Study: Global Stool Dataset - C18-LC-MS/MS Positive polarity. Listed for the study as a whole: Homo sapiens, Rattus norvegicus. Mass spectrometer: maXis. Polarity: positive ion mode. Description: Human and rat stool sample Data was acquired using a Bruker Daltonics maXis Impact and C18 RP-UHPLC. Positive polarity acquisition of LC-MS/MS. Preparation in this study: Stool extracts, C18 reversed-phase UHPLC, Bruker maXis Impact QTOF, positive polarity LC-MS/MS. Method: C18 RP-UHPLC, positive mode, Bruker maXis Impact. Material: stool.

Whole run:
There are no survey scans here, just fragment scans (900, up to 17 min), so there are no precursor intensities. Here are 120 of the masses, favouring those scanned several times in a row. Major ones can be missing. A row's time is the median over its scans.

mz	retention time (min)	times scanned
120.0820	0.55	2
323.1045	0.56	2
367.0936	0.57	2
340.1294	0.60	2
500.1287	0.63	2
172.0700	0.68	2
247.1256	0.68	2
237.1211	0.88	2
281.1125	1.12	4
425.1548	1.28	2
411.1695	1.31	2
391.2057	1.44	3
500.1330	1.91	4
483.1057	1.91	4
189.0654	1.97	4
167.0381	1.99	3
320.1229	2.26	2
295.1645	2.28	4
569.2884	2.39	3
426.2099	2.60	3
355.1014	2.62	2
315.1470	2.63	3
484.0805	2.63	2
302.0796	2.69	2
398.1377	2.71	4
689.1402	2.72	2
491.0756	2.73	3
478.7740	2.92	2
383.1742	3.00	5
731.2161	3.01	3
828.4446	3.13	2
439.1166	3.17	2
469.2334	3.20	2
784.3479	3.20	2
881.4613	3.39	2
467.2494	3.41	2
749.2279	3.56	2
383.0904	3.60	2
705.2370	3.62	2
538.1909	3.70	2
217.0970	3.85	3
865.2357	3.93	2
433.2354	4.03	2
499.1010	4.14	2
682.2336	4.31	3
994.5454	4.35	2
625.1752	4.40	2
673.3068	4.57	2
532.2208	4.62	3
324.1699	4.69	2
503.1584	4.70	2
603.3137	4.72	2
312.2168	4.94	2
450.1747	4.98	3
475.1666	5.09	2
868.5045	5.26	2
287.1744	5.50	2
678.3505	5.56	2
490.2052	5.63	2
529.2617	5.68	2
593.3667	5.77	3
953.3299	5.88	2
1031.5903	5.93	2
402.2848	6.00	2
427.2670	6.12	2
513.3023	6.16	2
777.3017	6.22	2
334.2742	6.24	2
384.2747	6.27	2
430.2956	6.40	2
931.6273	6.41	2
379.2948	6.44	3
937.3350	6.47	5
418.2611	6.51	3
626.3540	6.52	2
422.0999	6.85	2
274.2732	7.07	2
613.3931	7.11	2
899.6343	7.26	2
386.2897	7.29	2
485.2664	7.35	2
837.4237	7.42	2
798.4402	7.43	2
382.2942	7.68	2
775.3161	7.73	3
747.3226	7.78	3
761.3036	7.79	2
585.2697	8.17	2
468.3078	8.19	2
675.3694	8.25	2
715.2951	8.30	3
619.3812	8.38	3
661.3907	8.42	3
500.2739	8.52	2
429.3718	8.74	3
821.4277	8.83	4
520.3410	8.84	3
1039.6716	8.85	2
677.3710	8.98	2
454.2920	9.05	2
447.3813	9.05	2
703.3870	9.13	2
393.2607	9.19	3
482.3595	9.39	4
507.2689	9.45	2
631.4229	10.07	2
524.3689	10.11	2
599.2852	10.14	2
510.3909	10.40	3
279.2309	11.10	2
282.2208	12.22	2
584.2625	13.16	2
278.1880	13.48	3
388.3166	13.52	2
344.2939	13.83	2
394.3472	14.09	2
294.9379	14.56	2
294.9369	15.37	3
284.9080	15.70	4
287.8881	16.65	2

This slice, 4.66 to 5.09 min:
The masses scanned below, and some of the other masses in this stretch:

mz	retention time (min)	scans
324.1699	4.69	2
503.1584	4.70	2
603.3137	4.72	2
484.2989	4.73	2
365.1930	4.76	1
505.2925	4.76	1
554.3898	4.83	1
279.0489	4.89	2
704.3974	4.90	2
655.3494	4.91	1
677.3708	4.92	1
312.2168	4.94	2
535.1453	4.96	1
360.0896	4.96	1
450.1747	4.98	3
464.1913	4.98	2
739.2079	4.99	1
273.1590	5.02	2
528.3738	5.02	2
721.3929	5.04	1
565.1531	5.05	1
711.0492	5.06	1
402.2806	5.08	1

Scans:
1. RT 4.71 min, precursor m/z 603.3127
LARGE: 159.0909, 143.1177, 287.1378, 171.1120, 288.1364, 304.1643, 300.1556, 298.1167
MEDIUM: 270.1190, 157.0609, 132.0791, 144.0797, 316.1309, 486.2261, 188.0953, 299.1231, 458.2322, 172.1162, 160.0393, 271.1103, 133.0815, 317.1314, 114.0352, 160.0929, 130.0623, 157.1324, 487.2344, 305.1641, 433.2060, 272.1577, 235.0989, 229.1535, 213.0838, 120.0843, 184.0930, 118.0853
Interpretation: C29H43N6O8+; most likely C29H42N6O8 as [M+H]+. No structure assigned. Likely class: Polypeptides.
Fragment ions:
118.0853 C5H12NO2+
143.1177 C7H15N2O+
144.0797 C10H10N+
157.0609 C6H9N2O3+
157.1324 C8H17N2O+
159.0909 C10H11N2+
160.0393 C9H6NO2+
171.1120 C8H15N2O2+
184.0930 C4H14N3O5+
229.1535 C11H21N2O3+
270.1190 C10H16N5O4+
271.1103 C20H15O+
287.1378 C16H19N2O3+
288.1364 C20H18NO+
298.1167 C16H16N3O3+
304.1643 C16H22N3O3+
305.1641 C20H21N2O+
433.2060 C21H29N4O6+
486.2261 C28H30N4O4+•
487.2344 C28H31N4O4+

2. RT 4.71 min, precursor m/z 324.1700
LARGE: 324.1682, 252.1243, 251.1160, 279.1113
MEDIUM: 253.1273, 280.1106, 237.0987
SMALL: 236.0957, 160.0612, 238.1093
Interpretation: C19H22N3O2+; most likely C19H21N3O2 as [M+H]+. No structure assigned. Likely class: Azoles. A better scan would help confirm this.
Possible structures for C19H21N3O2 [M+H]+ (probability):
COc1ccc(-c2nc3ccc(C)cn3c2CC(=O)N(C)C)cc1: 17%
Cc1ccc(-c2[nH]c3cc(=O)c(C)cn3c2CC(=O)N(C)C)cc1: 4%
other: 79%
Fragment ions:
251.1160 C16H15N2O+ (C3H7NO lost)
252.1243 C16H16N2O+•
279.1113 C17H15N2O2+ (C2H7N lost)
324.1682 precursor

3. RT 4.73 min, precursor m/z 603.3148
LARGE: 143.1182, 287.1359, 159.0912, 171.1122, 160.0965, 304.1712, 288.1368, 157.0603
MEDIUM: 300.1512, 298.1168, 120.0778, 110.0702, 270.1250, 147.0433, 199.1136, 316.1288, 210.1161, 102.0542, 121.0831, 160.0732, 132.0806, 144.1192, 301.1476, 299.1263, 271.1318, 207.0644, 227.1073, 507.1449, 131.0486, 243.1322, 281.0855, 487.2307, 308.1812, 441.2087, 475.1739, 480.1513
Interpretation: C29H43N6O8+; most likely C29H42N6O8 as [M+H]+. No structure assigned. Likely class: Polypeptides.
Fragment ions:
102.0542 C4H8NO2+
110.0702 C5H8N3+
131.0486 C9H7O+
132.0806 C9H10N+
143.1182 C7H15N2O+
147.0433 C9H7O2+
157.0603 C6H9N2O3+
159.0912 C10H11N2+
160.0965 C7H14NO3+
171.1122 C8H15N2O2+
207.0644 C11H11O4+
243.1322 C11H19N2O4+
270.1250 C17H18O3+•
271.1318 C17H19O3+
281.0855 C11H13N4O5+
298.1168 C16H16N3O3+
299.1263 C18H19O4+
300.1512 C8H22N5O7+
308.1812 C12H26N3O6+
316.1288 C16H18N3O4+
441.2087 C18H29N6O7+

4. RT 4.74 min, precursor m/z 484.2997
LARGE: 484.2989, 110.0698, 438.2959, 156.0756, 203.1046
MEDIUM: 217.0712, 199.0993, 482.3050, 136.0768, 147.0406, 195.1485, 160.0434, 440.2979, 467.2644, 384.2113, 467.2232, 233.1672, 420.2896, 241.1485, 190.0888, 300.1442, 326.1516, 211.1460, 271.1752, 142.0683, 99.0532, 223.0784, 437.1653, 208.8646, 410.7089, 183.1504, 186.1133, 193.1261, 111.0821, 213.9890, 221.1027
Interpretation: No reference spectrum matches. No formula scored well. By mass alone: 156.0756 C6H10N3O2+.

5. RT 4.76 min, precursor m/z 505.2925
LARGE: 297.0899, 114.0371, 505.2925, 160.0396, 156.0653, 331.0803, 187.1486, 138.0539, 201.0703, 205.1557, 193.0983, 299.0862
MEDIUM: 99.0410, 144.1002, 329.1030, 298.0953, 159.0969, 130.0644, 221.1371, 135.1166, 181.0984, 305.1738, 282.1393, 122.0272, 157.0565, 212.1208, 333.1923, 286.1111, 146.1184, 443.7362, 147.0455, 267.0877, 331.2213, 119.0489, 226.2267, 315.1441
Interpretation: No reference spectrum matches. No formula scored well. By mass alone: 156.0653 C7H10NO3+, 135.1166 C10H15+, 130.0644 C9H8N+. Commonly read as 130.0644 (indole methylene), though other structures fit.

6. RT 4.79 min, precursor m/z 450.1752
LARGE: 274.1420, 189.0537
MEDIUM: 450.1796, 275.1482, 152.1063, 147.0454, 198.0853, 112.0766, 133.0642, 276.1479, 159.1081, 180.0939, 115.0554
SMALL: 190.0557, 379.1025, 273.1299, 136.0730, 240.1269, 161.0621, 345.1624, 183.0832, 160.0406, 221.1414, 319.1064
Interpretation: C22H28NO9+; most likely C22H27NO9 as [M+H]+. No structure assigned. Likely class: Organooxygen compounds.
Possible structures for C22H27NO9 [M+H]+ (probability):
O=C(O)C1OC(Oc2cc(C=CC=CC(=O)N3CCCCC3)ccc2O)C(O)C(O)C1O: 17%
O=C(O)C1OC(Oc2ccc(C=CC=CC(=O)N3CCCCC3)cc2O)C(O)C(O)C1O (in silico): 6%
other: 77%
Fragment ions:
133.0642 C9H9O+
152.1063 C9H14NO+
189.0537 C11H9O3+
274.1420 C16H20NO3+
379.1025 C18H19O9+ (C4H9N lost)
450.1796 precursor

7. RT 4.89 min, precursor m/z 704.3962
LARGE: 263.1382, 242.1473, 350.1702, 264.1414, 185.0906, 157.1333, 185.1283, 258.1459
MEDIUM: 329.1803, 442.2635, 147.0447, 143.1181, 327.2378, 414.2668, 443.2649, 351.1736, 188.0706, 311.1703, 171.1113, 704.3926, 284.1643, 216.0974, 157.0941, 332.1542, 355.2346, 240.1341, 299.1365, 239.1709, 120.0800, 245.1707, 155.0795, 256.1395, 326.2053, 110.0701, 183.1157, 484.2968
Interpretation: C34H54N7O9+; most likely C34H53N7O9 as [M+H]+. No structure assigned. Likely class: Polypeptides.
Fragment ions:
110.0701 C5H8N3+
120.0800 C8H10N+
143.1181 C7H15N2O+
157.1333 C8H17N2O+
183.1157 C14H15+
185.0906 C8H13N2O3+
185.1283 C9H17N2O2+
188.0706 C11H10NO2+
239.1709 C8H23N4O4+
240.1341 C11H18N3O3+
242.1473 C9H18N6O2+•
245.1707 C9H21N6O2+
258.1459 C12H16N7+
263.1382 C14H19N2O3+
284.1643 C18H22NO2+
326.2053 C16H28N3O4+
327.2378 C16H31N4O3+
332.1542 C12H22N5O6+
442.2635 C20H36N5O6+
443.2649 C24H35N4O4+
704.3926 precursor

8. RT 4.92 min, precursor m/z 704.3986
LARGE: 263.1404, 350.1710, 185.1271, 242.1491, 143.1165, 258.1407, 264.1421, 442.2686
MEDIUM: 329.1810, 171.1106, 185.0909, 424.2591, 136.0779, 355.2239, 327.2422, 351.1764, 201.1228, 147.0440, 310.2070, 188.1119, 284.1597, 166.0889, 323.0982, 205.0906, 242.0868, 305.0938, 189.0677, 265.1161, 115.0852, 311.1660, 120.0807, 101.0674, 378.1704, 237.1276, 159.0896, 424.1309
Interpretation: C34H54N7O9+; most likely C34H53N7O9 as [M+H]+. No structure assigned. Likely class: Polypeptides. A better scan would help confirm this.
Fragment ions:
120.0807 C8H10N+
143.1165 C7H15N2O+
147.0440 C9H7O2+
185.0909 C8H13N2O3+
185.1271 C9H17N2O2+
201.1228 C9H17N2O3+
237.1276 C17H17O+
242.1491 C11H20N3O3+
258.1407 C6H20N5O6+
263.1404 C17H17N3+•
310.2070 C11H28N5O5+
311.1660 C9H23N6O6+
323.0982 C13H15N4O6+
327.2422 C21H31N2O+
424.1309 C16H20N6O8+•
424.2591 C25H34N3O3+
442.2686 C25H36N3O4+

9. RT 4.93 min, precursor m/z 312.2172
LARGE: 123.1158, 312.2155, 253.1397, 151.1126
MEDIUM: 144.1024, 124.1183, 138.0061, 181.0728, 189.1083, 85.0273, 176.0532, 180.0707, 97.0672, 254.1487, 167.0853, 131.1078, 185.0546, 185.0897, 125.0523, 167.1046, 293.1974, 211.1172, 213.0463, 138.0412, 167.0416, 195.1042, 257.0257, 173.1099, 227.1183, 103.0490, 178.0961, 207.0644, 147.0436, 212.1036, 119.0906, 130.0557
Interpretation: C17H30NO4+; most likely C17H29NO4 as [M+H]+. No structure assigned.

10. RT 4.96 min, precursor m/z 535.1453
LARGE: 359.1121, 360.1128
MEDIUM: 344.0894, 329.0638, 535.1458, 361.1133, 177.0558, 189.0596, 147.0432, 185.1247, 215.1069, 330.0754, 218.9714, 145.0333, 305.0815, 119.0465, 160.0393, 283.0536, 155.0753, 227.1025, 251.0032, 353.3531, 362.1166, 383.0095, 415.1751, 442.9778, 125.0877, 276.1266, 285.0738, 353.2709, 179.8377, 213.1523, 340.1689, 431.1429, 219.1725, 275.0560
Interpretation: C25H27O13+; most likely C25H26O13 as [M+H]+. No structure assigned.
Fragment ions:
147.0432 C9H7O2+
215.1069 C14H15O2+
251.0032 C7H7O10+
285.0738 C16H13O5+
329.0638 C17H13O7+
344.0894 C18H16O7+•
359.1121 C19H19O7+
535.1458 precursor

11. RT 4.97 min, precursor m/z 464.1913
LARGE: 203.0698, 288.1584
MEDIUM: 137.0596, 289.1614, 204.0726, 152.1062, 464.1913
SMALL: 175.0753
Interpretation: C23H30NO9+; most likely C23H29NO9 as [M+H]+. No structure assigned. Likely class: Organooxygen compounds.
Possible structures for C23H29NO9 [M+H]+ (probability):
COc1cc(C=CC=CC(=O)N2CCCCC2)ccc1OC1OC(C(=O)O)C(O)C(O)C1O (in silico): 21%
COc1ccc(C=CC=CC(=O)N2CCCCC2)cc1OC1OC(C(=O)O)C(O)C(O)C1O (in silico): 3%
other: 76%
Fragment ions:
137.0596 C8H9O2+
152.1062 C9H14NO+
175.0753 C11H11O2+
203.0698 C12H11O3+
288.1584 C17H22NO3+
464.1913 precursor

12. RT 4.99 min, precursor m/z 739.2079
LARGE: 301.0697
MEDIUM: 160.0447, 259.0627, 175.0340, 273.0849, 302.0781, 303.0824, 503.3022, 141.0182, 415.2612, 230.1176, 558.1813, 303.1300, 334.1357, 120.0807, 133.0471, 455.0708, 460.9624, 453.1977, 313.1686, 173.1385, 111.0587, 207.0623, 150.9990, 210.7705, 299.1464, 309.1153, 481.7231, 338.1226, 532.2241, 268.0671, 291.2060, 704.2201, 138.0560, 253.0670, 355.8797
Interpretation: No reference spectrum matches. No formula scored well. By mass alone: 173.1385 C7H17N4O+, 141.0182 C6H5O4+, 120.0807 C8H10N+.

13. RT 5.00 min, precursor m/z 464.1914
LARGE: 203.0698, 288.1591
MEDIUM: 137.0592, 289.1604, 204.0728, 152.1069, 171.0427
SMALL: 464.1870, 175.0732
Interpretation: C23H30NO9+; most likely C23H29NO9 as [M+H]+. No structure assigned. Likely class: Organooxygen compounds.
Possible structures for C23H29NO9 [M+H]+ (probability):
COc1cc(C=CC=CC(=O)N2CCCCC2)ccc1OC1OC(C(=O)O)C(O)C(O)C1O (in silico): 21%
COc1ccc(C=CC=CC(=O)N2CCCCC2)cc1OC1OC(C(=O)O)C(O)C(O)C1O (in silico): 3%
other: 76%
Fragment ions:
137.0592 C8H9O2+
152.1069 C9H14NO+
171.0427 C11H7O2+
203.0698 C12H11O3+
288.1591 C17H22NO3+
464.1870 precursor

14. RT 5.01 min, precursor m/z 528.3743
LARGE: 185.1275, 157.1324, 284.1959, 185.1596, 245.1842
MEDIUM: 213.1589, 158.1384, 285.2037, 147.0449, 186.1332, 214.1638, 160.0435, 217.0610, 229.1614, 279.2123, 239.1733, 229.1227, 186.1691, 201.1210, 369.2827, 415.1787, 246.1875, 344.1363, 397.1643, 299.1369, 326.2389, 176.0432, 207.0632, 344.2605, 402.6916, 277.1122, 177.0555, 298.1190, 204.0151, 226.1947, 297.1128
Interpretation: C26H50N5O6+; most likely C26H49N5O6 as [M+H]+. No structure assigned.
Fragment ions:
157.1324 C8H17N2O+
185.1275 C9H17N2O2+
213.1589 C11H21N2O2+
217.0610 C11H9N2O3+
229.1227 C15H17O2+
245.1842 C12H25N2O3+
277.1122 C9H17N4O6+
284.1959 C14H26N3O3+
326.2389 C12H32N5O5+
369.2827 C19H37N4O3+

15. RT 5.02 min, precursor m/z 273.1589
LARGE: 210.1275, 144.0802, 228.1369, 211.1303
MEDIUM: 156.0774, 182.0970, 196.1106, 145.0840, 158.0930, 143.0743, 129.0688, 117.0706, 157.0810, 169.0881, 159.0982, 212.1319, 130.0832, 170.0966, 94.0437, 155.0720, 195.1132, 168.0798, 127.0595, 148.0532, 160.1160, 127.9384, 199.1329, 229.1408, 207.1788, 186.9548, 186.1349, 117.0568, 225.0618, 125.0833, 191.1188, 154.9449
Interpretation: Composition C16H21N2O2+; not identified further.
Possible structures for C16H20N2O2 [M+H]+ (probability):
CC(C)CC1NC(C(=O)O)Cc2c1[nH]c1ccccc21: 5%
CCCCC1NC(C(=O)O)Cc2c1[nH]c1ccccc21: 4%
CCCC1NC(C(=O)OC)Cc2c1[nH]c1ccccc21: 3%
other: 88%
Fragment ions:
129.0688 C10H9+
144.0802 C10H10N+
168.0798 C12H10N+
169.0881 C12H11N+•
170.0966 C12H12N+
196.1106 C14H14N+ (C2H7NO2 lost)
210.1275 C15H16N+ (CH5NO2 lost)
228.1369 C15H18NO+ (CH3NO lost)

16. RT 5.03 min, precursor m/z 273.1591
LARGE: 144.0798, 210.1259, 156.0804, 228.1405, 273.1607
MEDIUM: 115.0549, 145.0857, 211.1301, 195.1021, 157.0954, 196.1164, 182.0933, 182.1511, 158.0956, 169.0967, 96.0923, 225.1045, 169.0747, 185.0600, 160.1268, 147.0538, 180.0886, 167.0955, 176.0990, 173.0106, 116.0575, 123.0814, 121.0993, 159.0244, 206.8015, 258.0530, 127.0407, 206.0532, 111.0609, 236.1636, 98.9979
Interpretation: Best ion formula, uncertain: C16H21N2O2+.

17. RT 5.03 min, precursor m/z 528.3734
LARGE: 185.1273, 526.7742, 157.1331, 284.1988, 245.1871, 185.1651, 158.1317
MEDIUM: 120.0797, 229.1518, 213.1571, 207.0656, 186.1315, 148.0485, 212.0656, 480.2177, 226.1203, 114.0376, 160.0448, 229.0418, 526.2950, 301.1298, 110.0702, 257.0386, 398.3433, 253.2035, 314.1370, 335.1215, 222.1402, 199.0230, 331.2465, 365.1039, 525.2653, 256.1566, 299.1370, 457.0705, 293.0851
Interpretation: C26H50N5O6+; most likely C26H49N5O6 as [M+H]+. No structure assigned. A better scan would help confirm this.
Fragment ions:
110.0702 C5H8N3+
120.0797 C8H10N+
157.1331 C8H17N2O+
185.1273 C9H17N2O2+
185.1651 C10H21N2O+
199.0230 C8H7O6+
207.0656 C12H7N4+
212.0656 C8H10N3O4+
222.1402 C17H18+•
245.1871 C15H23N3+•
256.1566 C16H20N2O+•
284.1988 C19H26NO+
331.2465 C18H35O5+

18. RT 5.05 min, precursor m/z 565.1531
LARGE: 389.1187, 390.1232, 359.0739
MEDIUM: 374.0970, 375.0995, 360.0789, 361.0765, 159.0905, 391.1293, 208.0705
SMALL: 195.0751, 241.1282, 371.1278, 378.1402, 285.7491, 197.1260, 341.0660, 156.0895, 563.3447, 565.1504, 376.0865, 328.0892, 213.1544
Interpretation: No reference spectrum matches. No formula scored well. Precursor loses C6H8O6 to 389.1187. By mass alone: 159.0905 C10H11N2+.

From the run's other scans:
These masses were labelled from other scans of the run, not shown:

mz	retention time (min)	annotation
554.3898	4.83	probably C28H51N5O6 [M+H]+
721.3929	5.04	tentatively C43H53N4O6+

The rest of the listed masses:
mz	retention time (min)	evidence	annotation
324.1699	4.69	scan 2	probably C19H21N3O2 [M+H]+
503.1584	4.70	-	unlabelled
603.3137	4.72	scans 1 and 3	probably C29H42N6O8 [M+H]+
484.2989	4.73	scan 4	unlabelled
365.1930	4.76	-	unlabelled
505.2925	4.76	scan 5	unlabelled
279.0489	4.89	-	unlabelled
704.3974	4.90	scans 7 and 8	probably C34H53N7O9 [M+H]+
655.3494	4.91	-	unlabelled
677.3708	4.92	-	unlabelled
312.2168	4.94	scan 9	probably C17H29NO4 [M+H]+
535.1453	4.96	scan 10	probably C25H26O13 [M+H]+
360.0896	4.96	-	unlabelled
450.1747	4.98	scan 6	probably C22H27NO9 [M+H]+
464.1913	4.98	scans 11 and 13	probably C23H29NO9 [M+H]+
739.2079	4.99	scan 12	unlabelled
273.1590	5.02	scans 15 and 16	C16H21N2O2+
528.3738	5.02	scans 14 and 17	probably C26H49N5O6 [M+H]+
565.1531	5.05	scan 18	unlabelled
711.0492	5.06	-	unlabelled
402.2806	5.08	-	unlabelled